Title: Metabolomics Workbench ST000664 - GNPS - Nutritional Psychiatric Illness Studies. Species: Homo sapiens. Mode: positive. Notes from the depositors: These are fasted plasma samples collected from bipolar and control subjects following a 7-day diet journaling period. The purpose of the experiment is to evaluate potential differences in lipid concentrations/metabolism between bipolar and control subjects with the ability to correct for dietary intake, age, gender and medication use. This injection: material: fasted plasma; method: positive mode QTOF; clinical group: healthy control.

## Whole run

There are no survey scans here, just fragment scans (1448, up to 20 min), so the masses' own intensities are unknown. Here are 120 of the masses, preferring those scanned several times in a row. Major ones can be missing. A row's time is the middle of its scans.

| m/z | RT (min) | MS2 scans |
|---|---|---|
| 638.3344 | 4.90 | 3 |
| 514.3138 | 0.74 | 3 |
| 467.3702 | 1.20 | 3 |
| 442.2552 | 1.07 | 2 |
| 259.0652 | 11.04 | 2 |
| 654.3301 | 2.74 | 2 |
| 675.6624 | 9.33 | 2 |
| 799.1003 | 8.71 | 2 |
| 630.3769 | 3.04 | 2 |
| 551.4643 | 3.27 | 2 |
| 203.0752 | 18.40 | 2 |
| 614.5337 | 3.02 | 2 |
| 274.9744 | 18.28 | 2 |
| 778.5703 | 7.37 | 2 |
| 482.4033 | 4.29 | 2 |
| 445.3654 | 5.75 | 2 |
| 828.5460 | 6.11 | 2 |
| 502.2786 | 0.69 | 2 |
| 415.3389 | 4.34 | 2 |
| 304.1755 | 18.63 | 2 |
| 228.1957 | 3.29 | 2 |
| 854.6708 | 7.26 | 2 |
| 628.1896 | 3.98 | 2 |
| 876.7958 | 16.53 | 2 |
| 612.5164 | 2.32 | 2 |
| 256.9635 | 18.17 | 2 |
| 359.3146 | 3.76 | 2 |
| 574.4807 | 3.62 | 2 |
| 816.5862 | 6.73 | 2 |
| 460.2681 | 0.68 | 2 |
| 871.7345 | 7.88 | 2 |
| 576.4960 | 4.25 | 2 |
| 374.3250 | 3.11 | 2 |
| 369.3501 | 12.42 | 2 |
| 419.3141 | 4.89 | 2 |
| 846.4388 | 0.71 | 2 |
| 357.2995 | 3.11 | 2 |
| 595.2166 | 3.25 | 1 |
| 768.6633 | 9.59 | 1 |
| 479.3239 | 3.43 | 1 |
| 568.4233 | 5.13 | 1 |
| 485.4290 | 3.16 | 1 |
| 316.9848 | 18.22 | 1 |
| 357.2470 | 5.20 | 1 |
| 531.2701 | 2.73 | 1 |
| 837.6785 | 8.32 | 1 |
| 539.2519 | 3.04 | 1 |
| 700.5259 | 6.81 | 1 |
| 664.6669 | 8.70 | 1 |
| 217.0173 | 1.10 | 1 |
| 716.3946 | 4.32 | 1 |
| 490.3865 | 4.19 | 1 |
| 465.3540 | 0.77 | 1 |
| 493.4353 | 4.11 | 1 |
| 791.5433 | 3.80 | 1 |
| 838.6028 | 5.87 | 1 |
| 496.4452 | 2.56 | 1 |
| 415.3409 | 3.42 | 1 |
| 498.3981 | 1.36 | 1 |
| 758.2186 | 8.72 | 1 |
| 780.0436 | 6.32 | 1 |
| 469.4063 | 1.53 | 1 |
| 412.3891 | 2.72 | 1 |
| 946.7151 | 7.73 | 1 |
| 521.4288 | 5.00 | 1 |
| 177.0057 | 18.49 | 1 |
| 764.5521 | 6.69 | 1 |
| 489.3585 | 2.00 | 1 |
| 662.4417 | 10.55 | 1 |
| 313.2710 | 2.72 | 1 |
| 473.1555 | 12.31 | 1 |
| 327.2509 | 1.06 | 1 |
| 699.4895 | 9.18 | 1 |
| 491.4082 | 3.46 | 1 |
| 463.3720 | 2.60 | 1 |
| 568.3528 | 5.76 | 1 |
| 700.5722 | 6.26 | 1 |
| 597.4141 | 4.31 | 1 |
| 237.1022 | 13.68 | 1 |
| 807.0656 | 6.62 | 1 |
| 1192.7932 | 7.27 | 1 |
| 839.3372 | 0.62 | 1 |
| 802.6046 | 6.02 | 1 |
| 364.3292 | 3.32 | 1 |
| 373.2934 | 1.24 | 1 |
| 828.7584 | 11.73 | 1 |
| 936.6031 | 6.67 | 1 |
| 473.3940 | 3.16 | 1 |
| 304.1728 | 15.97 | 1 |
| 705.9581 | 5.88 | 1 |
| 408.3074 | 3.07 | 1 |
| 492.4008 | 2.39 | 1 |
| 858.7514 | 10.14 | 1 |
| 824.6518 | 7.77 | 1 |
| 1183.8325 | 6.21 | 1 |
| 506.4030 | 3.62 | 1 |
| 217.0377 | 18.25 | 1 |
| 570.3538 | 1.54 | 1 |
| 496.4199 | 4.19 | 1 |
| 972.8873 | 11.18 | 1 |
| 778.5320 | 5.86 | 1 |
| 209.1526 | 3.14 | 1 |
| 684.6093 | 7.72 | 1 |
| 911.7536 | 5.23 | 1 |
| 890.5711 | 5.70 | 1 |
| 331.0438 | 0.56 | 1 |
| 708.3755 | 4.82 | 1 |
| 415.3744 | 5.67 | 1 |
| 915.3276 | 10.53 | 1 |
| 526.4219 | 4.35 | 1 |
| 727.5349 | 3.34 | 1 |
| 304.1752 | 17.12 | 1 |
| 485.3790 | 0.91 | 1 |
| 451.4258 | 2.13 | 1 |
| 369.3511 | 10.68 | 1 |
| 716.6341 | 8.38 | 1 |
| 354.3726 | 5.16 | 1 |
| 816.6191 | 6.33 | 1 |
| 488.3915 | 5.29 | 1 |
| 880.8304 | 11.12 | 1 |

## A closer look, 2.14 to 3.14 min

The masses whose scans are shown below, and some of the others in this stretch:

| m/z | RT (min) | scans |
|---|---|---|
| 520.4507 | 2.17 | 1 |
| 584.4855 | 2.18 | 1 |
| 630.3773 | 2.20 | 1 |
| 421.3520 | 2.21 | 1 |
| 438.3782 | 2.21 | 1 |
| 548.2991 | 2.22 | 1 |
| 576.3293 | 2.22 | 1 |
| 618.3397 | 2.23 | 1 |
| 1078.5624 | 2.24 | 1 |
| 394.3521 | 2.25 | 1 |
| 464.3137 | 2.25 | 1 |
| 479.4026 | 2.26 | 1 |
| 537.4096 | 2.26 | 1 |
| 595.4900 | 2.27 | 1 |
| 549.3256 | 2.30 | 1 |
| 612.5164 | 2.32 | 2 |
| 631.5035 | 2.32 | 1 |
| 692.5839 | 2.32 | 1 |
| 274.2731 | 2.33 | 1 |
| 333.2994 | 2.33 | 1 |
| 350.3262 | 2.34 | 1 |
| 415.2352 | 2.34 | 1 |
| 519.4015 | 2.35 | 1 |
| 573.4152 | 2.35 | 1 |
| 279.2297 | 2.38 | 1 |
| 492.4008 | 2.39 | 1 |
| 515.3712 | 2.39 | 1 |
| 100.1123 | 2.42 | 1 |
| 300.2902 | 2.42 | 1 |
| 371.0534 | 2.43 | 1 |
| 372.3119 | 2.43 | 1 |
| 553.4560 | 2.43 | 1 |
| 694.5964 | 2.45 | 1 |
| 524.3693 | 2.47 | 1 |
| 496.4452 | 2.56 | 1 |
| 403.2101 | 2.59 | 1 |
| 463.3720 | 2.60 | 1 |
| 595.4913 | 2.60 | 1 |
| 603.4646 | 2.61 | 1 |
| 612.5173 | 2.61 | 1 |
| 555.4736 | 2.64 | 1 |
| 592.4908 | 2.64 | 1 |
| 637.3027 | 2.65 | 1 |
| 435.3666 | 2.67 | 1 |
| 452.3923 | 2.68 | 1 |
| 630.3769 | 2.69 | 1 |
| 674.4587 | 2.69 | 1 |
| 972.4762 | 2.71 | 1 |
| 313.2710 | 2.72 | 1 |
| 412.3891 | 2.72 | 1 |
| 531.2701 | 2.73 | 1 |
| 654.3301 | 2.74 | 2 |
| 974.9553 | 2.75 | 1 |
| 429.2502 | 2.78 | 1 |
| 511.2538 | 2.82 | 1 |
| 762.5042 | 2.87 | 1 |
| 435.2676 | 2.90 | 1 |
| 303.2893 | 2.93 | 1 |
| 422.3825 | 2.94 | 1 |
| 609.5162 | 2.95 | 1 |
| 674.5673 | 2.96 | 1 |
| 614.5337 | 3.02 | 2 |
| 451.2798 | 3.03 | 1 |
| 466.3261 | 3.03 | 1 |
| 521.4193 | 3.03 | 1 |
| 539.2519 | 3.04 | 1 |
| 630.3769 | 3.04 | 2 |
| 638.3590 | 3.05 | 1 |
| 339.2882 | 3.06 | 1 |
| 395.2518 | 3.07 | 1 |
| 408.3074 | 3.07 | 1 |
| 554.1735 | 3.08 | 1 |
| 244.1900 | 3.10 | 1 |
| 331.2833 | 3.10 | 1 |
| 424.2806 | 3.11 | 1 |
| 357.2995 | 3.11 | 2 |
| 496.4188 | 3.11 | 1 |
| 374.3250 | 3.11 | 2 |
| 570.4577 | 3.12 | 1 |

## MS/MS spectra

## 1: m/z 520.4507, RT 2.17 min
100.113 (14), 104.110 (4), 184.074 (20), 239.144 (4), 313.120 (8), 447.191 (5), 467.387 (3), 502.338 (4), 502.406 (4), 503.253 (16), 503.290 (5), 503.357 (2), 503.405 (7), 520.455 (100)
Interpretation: By mass alone: 100.113 C6H14N+. Formula: undetermined. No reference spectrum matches.

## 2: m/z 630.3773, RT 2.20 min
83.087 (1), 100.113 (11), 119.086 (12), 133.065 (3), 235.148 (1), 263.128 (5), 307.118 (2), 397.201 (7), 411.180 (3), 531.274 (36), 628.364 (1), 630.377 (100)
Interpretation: By mass alone: 119.086 C9H11+, 100.113 C6H14N+. Ranked ion formulas (unconfirmed): C39H52NO6+ 0.18. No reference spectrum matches.

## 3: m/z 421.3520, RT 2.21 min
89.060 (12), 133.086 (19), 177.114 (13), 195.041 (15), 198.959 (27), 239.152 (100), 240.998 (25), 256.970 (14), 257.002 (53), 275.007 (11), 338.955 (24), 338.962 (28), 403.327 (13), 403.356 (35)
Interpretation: Best ion formula, uncertain: C23H49O6+. This scan alone may not settle the call.

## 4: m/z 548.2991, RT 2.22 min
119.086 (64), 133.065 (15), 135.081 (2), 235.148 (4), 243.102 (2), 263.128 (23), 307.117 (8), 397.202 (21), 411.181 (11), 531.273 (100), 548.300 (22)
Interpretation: Likely formula C33H38O6 ([M+NH4]+, ion C33H42NO6+).
Assigned peaks:
- 119.086 = C9H11+
- 133.065 = C9H9O+
- 235.148 = C18H19+
- 263.128 = C15H19O4+
- 307.117 = C16H19O6+
- 397.202 = C24H29O5+
- 411.181 = C24H27O6+
- 531.273 = C33H39O6+ (NH3 lost)
- 548.300 = precursor

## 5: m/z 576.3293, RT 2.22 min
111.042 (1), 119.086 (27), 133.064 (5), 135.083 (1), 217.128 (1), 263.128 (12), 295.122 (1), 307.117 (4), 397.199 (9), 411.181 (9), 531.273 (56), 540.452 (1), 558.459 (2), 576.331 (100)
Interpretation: Mass differences fit C2H7N to 531.273. By mass alone: 119.086 C9H11+. Formula: undetermined. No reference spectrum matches.

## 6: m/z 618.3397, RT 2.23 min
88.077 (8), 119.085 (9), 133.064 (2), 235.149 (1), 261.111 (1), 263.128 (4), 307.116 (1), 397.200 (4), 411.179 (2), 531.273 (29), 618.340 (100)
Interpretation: By mass alone: 88.077 C4H10NO+. Ranked ion formulas (unconfirmed): C30H53NO10P+ 0.16; C37H48NO7+ 0.15. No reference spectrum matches.

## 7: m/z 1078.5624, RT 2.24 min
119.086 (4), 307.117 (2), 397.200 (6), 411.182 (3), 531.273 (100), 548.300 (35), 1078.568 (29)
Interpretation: Elutes with scan 4, and the two masses fit one molecule, C33H38O6, as [M+NH4]+ there and [2M+NH4]+ here. So this ion is probably C66H80NO12+.

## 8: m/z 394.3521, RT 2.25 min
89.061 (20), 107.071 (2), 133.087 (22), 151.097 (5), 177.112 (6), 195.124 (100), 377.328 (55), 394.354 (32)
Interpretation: Likely formula C21H44O5 ([M+NH4]+, ion C21H48NO5+). Class: Organooxygen compounds.
Possible structures for C21H44O5 [M+NH4]+ (probability):
- 2-[2-[2-(2-tridecoxyethoxy)ethoxy]ethoxy]ethanol, CCCCCCCCCCCCCOCCOCCOCCOCCO: 0.26
- 2-[2-[2-[2-(11-methyldodecoxy)ethoxy]ethoxy]ethoxy]ethanol, CC(C)CCCCCCCCCCOCCOCCOCCOCCO: 0.03
- something else: 0.71
Assigned peaks:
- 151.097 = C6H15O4+
- 195.124 = C8H19O5+
- 377.328 = C21H45O5+ (NH3 lost)
- 394.354 = precursor

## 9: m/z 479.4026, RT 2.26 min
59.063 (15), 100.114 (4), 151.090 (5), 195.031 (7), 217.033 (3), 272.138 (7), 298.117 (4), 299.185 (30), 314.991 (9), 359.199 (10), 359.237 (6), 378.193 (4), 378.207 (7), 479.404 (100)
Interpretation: Ion formula C25H55N2O6+; adduct and structure open. This ion alone may not settle the call.

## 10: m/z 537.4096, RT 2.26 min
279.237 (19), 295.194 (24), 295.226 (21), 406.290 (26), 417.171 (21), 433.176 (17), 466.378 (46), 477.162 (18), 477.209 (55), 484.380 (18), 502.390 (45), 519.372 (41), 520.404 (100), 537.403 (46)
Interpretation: Best ion formula, uncertain: C30H58NaO6+.

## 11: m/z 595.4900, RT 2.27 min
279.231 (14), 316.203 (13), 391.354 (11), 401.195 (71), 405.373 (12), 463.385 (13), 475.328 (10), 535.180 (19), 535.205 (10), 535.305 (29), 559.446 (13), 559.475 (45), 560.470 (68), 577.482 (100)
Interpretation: Likely formula C36H66O6 ([M+H]+, ion C36H67O6+).

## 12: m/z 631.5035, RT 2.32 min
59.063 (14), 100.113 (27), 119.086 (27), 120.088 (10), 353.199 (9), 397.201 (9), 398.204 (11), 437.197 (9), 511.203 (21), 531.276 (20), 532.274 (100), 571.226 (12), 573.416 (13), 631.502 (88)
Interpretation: Best ion formula, uncertain: C38H67N2O5+. This ion alone may not settle the call.

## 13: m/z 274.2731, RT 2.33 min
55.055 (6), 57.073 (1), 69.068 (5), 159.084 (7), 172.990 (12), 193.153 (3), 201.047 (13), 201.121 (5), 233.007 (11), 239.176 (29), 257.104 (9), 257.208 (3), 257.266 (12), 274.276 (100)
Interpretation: Best ion formula, uncertain: C16H36NO2+. This scan alone may not settle the call.

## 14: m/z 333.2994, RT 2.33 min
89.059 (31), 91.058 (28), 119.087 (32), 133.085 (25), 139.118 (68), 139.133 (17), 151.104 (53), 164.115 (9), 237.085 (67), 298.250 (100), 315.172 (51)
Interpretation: Best ion formula, uncertain: C19H41O4+. This scan alone may not settle the call.

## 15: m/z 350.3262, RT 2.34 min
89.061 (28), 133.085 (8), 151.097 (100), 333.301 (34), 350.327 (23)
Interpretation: [M+NH4]+ of C19H40O4; a weak lead is 2-[2-(2-tridecoxyethoxy)ethoxy]ethanol, CCCCCCCCCCCCCOCCOCCOCCO or something close to it.
Assigned peaks:
- 151.097 = C6H15O4+
- 333.301 = C19H41O4+ (NH3 lost)
- 350.327 = precursor

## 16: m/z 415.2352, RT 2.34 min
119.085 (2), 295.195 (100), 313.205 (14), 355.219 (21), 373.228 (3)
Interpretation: Ranked ion formulas (unconfirmed): C18H41O6P2+ 0.24. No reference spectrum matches.

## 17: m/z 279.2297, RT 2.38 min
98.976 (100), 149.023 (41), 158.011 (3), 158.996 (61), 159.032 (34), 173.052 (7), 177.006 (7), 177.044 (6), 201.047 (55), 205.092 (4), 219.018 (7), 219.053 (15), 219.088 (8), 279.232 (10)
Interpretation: Best ion formula, uncertain: C18H31O2+. This spectrum alone may not be enough to confirm it. Some main peaks are unassigned, so the spectrum may be mixed.

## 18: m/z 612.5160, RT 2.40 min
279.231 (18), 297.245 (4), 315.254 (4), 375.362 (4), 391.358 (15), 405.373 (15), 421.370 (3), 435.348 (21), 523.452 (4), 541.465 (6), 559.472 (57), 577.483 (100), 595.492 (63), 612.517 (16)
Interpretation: Elutes with scan 11, and the two masses fit one molecule, C36H66O6, as [M+H]+ there and [M+NH4]+ here. So this ion is probably C36H70NO6+.
Assigned peaks:
- 279.231 = C18H31O2+
- 375.362 = C26H47O+
- 391.358 = C26H47O2+
- 405.373 = C27H49O2+
- 541.465 = C36H61O3+
- 559.472 = C36H63O4+ (2 H2O + NH3 lost)
- 577.483 = C36H65O5+ (H2O + NH3 lost)
- 595.492 = C36H67O6+ (NH3 lost)
- 612.517 = precursor

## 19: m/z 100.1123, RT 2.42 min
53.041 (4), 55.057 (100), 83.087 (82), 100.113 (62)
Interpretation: Ion formula C6H14N+; adduct and structure open.

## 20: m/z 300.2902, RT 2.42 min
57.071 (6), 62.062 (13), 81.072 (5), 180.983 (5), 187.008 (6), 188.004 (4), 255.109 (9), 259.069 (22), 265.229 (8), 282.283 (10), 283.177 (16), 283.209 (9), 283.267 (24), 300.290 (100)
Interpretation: Best ion formula, uncertain: C18H38NO2+.

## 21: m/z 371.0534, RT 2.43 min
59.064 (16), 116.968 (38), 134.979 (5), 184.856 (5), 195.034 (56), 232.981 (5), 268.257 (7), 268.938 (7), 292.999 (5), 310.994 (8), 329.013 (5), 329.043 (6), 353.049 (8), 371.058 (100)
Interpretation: Reads as metal adduct ion.

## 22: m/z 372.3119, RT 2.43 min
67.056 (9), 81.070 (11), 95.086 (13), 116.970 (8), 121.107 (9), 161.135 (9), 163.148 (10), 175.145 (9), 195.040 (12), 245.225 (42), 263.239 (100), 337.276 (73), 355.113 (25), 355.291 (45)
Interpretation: A weak lead: MG 18:2, C21H38O4, [M+NH4]+. This scan alone may not settle the call.
Assigned peaks:
- 81.070 = C6H9+
- 95.086 = C7H11+
- 163.148 = C12H19+
- 263.239 = C18H31O+
- 337.276 = C21H37O3+ (H2O + NH3 lost)

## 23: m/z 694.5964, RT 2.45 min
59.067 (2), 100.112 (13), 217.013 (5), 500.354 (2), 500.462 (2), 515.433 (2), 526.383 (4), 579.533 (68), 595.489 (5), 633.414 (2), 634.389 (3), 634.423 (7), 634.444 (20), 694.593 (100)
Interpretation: By mass alone: 100.112 C6H14N+. Ranked ion formulas (unconfirmed): C42H80NO6+ 0.23. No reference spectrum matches.

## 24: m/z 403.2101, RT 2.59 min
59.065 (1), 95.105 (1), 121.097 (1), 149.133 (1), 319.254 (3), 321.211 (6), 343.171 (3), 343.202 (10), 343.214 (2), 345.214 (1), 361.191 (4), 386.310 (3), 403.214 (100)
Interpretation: By mass alone: 149.133 C11H17+, 121.097 C4H13N2O2+. Formula: undetermined. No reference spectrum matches.

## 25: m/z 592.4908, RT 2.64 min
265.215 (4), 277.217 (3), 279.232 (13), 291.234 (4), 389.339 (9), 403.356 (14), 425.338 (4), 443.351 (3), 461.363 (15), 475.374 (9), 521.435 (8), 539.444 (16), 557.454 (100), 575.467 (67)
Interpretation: Likely formula C36H62O5 ([M+NH4]+, ion C36H66NO5+).
Assigned peaks:
- 279.232 = C18H31O2+
- 403.356 = C27H47O2+
- 461.363 = C29H49O4+
- 521.435 = C36H57O2+
- 539.444 = C36H59O3+ (2 H2O + NH3 lost)
- 557.454 = C36H61O4+ (H2O + NH3 lost)
- 575.467 = C36H63O5+ (NH3 lost)

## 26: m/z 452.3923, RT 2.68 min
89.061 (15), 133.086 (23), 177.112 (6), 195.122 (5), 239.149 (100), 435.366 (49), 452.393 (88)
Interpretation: Likely formula C24H50O6 ([M+NH4]+, ion C24H54NO6+). Class: Organooxygen compounds.
Possible structures for C24H50O6 [M+NH4]+ (probability):
- CCCCCCCCCCCCCCOCCOCCOCCOCCOCCO: 0.43
- CCCCCCCCCCCCC(C)OCCOCCOCCOCCOCCO (in silico): 0.05
- something else: 0.52
Assigned peaks:
- 195.122 = C8H19O5+
- 239.149 = C10H23O6+
- 435.366 = C24H51O6+ (NH3 lost)
- 452.393 = precursor

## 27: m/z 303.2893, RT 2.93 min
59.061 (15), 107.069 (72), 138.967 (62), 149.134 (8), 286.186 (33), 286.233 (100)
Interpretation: By mass alone: 59.061 C2H7N2+. Formula: undetermined. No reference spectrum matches.

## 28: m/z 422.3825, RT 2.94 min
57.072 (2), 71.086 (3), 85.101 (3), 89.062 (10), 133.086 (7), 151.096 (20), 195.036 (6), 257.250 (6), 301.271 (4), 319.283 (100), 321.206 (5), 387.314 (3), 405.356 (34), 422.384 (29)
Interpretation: Likely formula C23H48O5 ([M+NH4]+, ion C23H52NO5+). Class: Organooxygen compounds.
Assigned peaks:
- 151.096 = C6H15O4+
- 319.283 = C18H39O4+
- 405.356 = C23H49O5+ (NH3 lost)
- 422.384 = precursor

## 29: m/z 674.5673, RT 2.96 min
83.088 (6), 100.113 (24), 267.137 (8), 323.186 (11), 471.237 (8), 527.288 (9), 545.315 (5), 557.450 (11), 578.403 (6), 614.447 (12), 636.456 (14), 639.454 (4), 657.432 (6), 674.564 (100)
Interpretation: By mass alone: 100.113 C6H14N+. Formula: undetermined. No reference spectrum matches.

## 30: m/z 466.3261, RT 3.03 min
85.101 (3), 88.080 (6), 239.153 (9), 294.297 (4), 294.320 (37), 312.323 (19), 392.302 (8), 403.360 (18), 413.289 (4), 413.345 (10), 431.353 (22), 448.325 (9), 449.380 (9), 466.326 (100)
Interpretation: Ion formula C23H49NO6P+; adduct and structure open. This scan alone may not settle the call.

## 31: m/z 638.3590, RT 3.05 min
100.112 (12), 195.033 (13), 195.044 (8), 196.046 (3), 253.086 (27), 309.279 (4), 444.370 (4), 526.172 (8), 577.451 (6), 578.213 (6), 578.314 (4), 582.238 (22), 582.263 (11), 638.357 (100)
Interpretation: By mass alone: 100.112 C6H14N+. Formula: undetermined. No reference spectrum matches.

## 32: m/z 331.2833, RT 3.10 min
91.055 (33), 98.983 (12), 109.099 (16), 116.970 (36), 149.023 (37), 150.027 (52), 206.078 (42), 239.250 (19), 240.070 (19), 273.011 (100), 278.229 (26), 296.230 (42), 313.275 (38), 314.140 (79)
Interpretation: Ion formula C19H39O4+; adduct and structure open. This scan alone may not settle the call. Some main peaks are unassigned, so the spectrum may be mixed.

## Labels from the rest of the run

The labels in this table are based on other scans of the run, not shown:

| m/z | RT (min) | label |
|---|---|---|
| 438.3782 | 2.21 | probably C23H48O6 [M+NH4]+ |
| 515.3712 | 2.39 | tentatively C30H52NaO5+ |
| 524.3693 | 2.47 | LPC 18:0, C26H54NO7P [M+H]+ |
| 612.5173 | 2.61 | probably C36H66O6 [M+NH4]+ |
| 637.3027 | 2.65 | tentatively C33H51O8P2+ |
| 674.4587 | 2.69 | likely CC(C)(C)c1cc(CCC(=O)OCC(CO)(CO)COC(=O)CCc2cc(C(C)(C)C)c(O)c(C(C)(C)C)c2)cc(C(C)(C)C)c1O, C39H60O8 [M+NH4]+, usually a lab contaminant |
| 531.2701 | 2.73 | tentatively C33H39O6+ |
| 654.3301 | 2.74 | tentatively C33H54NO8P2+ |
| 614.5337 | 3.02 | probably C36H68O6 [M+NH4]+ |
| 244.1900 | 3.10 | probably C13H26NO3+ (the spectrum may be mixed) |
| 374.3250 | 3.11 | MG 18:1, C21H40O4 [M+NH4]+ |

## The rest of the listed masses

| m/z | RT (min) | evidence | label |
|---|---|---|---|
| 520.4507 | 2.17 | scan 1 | unassigned |
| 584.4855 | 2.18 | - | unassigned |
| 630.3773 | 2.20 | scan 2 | unassigned |
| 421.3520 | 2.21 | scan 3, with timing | probably [M+H]+ of the molecule that gives 438.3782 (C23H48O6) |
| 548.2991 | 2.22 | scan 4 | probably C33H38O6 [M+NH4]+ |
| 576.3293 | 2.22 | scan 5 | unassigned |
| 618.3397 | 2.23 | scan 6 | unassigned |
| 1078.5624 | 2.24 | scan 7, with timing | probably [2M+NH4]+ of the molecule that gives 548.2991 (C33H38O6) |
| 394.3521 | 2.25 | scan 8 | probably C21H44O5 [M+NH4]+ |
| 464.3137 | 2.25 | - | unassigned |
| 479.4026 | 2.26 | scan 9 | probably C25H55N2O6+ |
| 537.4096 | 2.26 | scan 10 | tentatively C30H58NaO6+ |
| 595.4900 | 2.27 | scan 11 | probably C36H66O6 [M+H]+ |
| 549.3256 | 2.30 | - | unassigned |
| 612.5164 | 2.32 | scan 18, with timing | probably [M+NH4]+ of the molecule that gives 595.4900 (C36H66O6) |
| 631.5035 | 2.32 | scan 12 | tentatively C38H67N2O5+ |
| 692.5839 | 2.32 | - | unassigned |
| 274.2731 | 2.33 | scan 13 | tentatively C16H36NO2+ |
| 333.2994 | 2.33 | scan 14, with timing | probably [M+H]+ of the molecule that gives 350.3262 (tentatively 2-[2-(2-tridecoxyethoxy)ethoxy]ethanol or an isomer), usually a lab contaminant |
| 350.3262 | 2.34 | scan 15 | tentatively 2-[2-(2-tridecoxyethoxy)ethoxy]ethanol or an isomer, C19H40O4 [M+NH4]+, usually a lab contaminant |
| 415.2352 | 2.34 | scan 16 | unassigned |
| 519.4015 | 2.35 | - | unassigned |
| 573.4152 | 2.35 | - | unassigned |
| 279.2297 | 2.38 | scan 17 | tentatively C18H31O2+ (the spectrum may be mixed) |
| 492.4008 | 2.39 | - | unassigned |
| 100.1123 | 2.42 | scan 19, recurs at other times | probably C6H14N+ (perhaps background, or a peak's tail) |
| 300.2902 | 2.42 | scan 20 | tentatively C18H38NO2+ |
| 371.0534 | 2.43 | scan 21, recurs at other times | probably a metal adduct ion (perhaps background, or a peak's tail) |
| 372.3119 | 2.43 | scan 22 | tentatively MG 18:2, C21H38O4 [M+NH4]+ |
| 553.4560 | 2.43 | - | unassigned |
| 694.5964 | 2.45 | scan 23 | unassigned |
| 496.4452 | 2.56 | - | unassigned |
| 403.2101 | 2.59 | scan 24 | unassigned |
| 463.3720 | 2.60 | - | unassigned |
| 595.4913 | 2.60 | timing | probably [M+H]+ of the molecule that gives 612.5173 (C36H66O6) |
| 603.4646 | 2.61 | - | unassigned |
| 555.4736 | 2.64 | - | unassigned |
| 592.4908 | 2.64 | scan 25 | probably C36H62O5 [M+NH4]+ |
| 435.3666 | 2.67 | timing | probably [M+H]+ of the molecule that gives 452.3923 (C24H50O6), in a PEG-type series, so probably a contaminant |
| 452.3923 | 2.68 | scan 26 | probably C24H50O6 [M+NH4]+, in a PEG-type series, so probably a contaminant |
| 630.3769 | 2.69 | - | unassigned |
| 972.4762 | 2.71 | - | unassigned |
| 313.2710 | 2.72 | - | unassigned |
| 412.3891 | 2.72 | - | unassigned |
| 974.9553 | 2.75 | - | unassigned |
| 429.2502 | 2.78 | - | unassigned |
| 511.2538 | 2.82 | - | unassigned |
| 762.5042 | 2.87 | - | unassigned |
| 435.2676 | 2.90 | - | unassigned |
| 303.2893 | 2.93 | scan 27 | unassigned |
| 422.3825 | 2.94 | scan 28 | probably C23H48O5 [M+NH4]+ |
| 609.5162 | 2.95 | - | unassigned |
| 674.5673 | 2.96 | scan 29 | unassigned |
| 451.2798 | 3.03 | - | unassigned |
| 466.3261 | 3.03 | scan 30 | probably C23H49NO6P+ |
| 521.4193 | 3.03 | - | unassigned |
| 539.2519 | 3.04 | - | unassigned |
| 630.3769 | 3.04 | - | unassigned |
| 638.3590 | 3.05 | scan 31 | unassigned |
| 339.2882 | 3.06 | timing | probably [M+H-H2O]+ of the molecule that gives 374.3250 (MG 18:1) |
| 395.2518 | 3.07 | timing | probably [M+K]+ of the molecule that gives 374.3250 (MG 18:1) |
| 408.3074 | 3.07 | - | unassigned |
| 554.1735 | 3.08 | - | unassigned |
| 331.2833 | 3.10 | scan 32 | probably C19H39O4+ (the spectrum may be mixed) |
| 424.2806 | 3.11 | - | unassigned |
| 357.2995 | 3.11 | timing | probably [M+H]+ of the molecule that gives 374.3250 (MG 18:1) |
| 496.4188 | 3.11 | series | probably a PEG-type polymer or detergent, in a series 44.026 Da apart in neutral mass |
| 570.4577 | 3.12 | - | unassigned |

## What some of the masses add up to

- At 2.21 min, 2 masses probably come from one molecule, C23H48O6: 438.3782 [M+NH4]+ and 421.3520 [M+H]+.
- At 2.22 min, 2 masses probably come from one molecule, C33H38O6: 548.2991 [M+NH4]+ and 1078.5624 [2M+NH4]+.
- At 2.27 min, 2 masses probably come from one molecule, C36H66O6: 595.4900 [M+H]+ and 612.5164 [M+NH4]+.
- At 2.34 min, 2 masses probably come from one molecule, tentatively 2-[2-(2-tridecoxyethoxy)ethoxy]ethanol or an isomer (C19H40O4), usually a lab contaminant: 350.3262 [M+NH4]+ and 333.2994 [M+H]+.
- At 2.61 min, 2 masses probably come from one molecule, C36H66O6: 612.5173 [M+NH4]+ and 595.4913 [M+H]+.
- At 2.68 min, 2 masses probably come from one molecule, C24H50O6, in a PEG-type series, so probably a contaminant: 452.3923 [M+NH4]+ and 435.3666 [M+H]+.
- At 3.11 min, 4 masses probably come from one molecule, MG 18:1 (C21H40O4): 374.3250 [M+NH4]+, 357.2995 [M+H]+, 395.2518 [M+K]+ and 339.2882 [M+H-H2O]+.